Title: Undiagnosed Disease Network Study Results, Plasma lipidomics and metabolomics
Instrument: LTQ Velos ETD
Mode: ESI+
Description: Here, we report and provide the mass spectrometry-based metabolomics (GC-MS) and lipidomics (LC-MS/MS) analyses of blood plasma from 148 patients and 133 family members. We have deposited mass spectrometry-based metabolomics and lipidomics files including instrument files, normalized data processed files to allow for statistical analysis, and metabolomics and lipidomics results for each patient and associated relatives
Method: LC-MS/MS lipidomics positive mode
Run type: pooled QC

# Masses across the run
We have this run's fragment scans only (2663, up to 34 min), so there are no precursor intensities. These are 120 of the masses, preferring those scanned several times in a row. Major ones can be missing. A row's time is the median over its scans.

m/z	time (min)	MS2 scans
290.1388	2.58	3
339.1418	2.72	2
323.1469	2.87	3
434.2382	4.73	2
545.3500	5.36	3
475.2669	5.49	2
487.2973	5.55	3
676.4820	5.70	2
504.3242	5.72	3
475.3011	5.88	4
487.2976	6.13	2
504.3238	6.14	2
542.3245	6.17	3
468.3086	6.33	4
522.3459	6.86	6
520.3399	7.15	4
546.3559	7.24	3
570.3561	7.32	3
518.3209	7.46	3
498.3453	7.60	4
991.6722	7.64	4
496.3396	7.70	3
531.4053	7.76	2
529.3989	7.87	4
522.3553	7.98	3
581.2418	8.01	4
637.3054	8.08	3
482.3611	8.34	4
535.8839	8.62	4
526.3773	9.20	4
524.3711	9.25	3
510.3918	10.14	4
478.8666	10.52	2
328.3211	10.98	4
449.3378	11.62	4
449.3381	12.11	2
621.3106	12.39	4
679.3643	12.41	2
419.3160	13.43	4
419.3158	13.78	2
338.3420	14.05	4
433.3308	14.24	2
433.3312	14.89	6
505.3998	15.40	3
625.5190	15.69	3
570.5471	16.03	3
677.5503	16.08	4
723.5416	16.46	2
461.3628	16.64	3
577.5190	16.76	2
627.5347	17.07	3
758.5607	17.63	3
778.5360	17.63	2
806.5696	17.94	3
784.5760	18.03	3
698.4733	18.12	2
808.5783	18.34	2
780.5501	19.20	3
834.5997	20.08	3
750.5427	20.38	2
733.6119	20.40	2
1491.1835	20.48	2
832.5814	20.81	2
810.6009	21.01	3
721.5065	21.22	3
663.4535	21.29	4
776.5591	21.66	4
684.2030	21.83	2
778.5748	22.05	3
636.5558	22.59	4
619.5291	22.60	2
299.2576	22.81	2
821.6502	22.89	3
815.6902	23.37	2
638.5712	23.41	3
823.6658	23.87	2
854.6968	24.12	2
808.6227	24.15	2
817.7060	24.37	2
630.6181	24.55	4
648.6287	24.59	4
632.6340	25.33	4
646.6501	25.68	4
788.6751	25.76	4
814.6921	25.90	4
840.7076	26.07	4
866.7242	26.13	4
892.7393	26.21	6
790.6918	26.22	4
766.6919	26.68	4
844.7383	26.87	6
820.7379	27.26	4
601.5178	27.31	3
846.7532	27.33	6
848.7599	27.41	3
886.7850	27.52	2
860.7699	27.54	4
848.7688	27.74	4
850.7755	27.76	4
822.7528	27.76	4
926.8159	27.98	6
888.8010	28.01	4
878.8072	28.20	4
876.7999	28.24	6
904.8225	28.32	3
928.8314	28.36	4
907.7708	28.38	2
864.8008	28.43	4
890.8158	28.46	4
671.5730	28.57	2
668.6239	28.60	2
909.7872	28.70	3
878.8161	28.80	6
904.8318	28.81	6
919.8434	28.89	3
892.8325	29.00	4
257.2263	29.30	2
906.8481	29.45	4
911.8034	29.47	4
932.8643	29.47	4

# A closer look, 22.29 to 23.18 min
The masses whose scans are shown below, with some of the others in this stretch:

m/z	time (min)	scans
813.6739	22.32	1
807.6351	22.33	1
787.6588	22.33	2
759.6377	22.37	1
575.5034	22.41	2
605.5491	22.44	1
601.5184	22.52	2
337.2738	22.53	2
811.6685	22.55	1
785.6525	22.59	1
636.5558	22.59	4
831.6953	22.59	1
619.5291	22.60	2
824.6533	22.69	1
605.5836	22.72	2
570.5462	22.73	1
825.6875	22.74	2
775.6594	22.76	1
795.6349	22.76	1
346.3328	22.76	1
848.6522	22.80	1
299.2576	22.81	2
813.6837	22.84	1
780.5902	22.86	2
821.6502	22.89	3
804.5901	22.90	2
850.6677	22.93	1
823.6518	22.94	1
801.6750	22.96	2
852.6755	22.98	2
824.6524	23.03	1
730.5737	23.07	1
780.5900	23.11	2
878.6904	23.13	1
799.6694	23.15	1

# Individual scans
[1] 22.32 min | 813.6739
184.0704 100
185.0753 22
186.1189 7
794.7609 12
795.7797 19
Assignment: Ion formula probably C47H92N2O6P+. What was isolated is the M+2 isotope of that ion.

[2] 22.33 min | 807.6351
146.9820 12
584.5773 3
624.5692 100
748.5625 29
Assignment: A weak lead: SM 40:2;O2, C45H89N2O6P, [M+Na]+.
Peak assignments:
748.5625 C42H80NNaO6P+ (C3H9N lost)
146.9820 C2H5NaO4P+

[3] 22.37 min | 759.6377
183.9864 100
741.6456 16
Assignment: Ion formula probably C43H88N2O6P+. This scan alone may not settle the call.

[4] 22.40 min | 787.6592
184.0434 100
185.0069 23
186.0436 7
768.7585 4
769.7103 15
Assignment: A weak lead: SM 40:2;O2, C45H89N2O6P, [M+H]+. What was isolated is the M+2 isotope of that ion.

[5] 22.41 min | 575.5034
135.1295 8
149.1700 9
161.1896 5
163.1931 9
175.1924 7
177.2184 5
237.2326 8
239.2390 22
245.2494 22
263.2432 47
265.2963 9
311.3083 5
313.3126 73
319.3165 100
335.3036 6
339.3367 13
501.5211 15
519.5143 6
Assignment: Ion formula probably C37H67O4+.

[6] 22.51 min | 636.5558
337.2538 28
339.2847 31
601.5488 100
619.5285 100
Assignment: Ion formula probably C39H74NO5+.

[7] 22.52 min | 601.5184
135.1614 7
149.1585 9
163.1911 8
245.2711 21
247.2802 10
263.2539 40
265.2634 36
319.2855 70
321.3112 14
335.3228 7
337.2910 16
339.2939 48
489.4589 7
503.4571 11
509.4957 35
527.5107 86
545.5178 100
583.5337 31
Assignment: Ion formula probably C39H69O4+. This scan alone may not settle the call.

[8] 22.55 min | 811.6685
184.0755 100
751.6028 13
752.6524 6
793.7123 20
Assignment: Likely formula C47H91N2O6P ([M+H]+, ion C47H92N2O6P+). Class: Sphingolipids.
Peak assignments:
751.6028 C45H84O6P+ (C2H8N2 lost)
184.0755 C12H10NO+

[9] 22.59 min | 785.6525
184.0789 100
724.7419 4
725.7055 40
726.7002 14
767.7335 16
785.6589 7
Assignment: Ion formula probably C45H90N2O6P+. Much of the strong signal is not assigned to this ion.

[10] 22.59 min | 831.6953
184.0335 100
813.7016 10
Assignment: Ion formula probably C47H96N2O7P+. Another ion of the same compound would help confirm this.

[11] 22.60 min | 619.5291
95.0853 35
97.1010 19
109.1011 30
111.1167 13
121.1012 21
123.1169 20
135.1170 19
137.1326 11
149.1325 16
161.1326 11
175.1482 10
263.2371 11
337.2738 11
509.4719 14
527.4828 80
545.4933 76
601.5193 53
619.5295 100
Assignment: Likely formula C39H70O5 ([M+H]+, ion C39H71O5+).
Peak assignments:
619.5295 C39H71O5+ precursor
601.5193 C39H69O4+ (H2O lost)
545.4933 C36H65O3+ (C3H6O2 lost)
527.4828 C36H63O2+ (C3H8O3 lost)
509.4719 C36H61O+
337.2738 C21H37O3+
263.2371 C18H31O+
175.1482 C13H19+
161.1326 C12H17+
149.1325 C11H17+
137.1326 C10H17+
135.1170 C10H15+
123.1169 C9H15+
121.1012 C9H13+
111.1167 C8H15+
109.1011 C8H13+
97.1010 C7H13+
95.0853 C7H11+

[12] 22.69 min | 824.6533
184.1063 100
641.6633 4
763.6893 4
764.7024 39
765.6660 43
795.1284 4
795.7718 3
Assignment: Ion formula probably C48H91NO7P+. This scan alone may not settle the call. Much of the strong signal is not assigned to this ion.

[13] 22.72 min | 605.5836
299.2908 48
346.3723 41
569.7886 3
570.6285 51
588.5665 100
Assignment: Reads as inorganic or metal-containing ion.

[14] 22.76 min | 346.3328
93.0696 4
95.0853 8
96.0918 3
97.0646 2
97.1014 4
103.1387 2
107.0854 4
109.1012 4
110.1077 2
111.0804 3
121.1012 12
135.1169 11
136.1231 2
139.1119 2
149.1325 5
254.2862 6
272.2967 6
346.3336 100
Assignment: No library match. Tentative formulas, best first: C20H44NO3+ 0.18. Low-mass fragments fit 139.1119 C9H15O+, 135.1169 C10H15+, 121.1012 C9H13+, 111.0804 C7H11O+, 109.1012 C8H13+, 107.0854 C8H11+, 97.1014 C7H13+, 97.0646 C6H9O+, 95.0853 C7H11+, 93.0696 C7H9+.

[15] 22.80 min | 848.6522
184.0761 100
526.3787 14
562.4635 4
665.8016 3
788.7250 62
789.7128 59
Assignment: Ion formula probably C50H91NO7P+.

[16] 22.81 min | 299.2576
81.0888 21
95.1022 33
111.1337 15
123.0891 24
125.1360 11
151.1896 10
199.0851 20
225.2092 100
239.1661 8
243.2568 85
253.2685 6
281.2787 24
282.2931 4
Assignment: Ion formula probably C18H35O3+. This scan alone may not settle the call.

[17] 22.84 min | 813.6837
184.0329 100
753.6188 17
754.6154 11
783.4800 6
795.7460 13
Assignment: Ion formula probably C47H94N2O6P+. This scan alone may not settle the call.

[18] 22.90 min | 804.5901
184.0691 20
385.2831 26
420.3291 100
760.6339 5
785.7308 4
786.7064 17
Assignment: The ion is C47H83NO7P+. This scan alone may not settle the call.

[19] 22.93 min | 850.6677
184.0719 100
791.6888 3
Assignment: Lipid: PC O-42:5 (C50H92NO7P, [M+H]+).

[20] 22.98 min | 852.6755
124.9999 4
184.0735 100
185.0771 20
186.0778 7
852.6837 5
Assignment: Likely the lipid PC O-42:5 (C50H92NO7P, [M+H]+). What was isolated is the M+2 isotope of that ion.

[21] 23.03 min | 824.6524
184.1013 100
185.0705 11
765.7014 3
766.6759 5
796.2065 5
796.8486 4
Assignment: Ion formula probably C48H91NO7P+. This scan alone may not settle the call.

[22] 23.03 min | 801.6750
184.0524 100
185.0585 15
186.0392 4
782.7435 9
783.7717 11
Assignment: A weak lead: SM 41:2;O2, C46H91N2O6P, [M+H]+. What was isolated is the M+2 isotope of that ion.

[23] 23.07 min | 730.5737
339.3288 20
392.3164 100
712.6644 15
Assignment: The ion is C41H81NO7P+. Class: Glycerophospholipids. This scan alone may not settle the call.
Peak assignments:
392.3164 C24H42NO3+

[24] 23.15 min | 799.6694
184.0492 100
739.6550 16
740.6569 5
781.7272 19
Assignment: A weak lead: SM 41:2;O2, C46H91N2O6P, [M+H]+. This scan alone may not settle the call.

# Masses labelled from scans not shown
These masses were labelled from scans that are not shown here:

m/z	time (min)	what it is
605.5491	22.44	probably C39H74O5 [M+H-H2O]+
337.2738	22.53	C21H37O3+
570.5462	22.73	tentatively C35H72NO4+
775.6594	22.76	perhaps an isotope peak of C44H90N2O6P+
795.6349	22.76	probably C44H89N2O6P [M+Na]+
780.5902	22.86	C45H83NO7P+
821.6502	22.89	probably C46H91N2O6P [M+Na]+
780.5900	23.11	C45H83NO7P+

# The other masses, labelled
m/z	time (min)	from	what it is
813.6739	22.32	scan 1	perhaps an isotope peak of C47H92N2O6P+
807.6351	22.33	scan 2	tentatively SM 40:2;O2, C45H89N2O6P [M+Na]+
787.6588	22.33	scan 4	perhaps an isotope peak of C45H90N2O6P+
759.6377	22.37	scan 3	tentatively C43H88N2O6P+
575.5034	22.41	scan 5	tentatively C37H67O4+
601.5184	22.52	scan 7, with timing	probably [M+H-H2O]+ of the molecule that gives 619.5291 (C39H70O5)
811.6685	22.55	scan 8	probably C47H91N2O6P [M+H]+
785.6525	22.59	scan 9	tentatively C45H90N2O6P+ (the spectrum may be mixed)
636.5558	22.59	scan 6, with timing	probably [M+NH4]+ of the molecule that gives 619.5291 (C39H70O5)
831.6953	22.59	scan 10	tentatively C47H96N2O7P+
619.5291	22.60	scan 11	probably C39H70O5 [M+H]+
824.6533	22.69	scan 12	tentatively C48H91NO7P+ (the spectrum may be mixed)
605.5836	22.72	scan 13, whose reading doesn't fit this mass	unknown
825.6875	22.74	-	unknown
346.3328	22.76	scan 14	unknown
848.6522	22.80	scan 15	tentatively C50H91NO7P+
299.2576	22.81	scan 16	tentatively C18H35O3+
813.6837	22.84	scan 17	tentatively C47H94N2O6P+
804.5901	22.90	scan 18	probably C47H83NO7P+
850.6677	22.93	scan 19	PC O-42:5, C50H92NO7P [M+H]+
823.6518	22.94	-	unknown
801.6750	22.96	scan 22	perhaps an isotope peak of C46H92N2O6P+
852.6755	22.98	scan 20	perhaps an isotope peak of C50H93NO7P+
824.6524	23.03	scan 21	tentatively C48H91NO7P+
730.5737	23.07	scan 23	probably C41H81NO7P+
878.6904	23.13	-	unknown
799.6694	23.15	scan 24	tentatively SM 41:2;O2, C46H91N2O6P [M+H]+

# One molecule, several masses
- At 22.60 min, 3 masses probably come from one molecule, C39H70O5: 619.5291 [M+H]+, 636.5558 [M+NH4]+ and 601.5184 [M+H-H2O]+.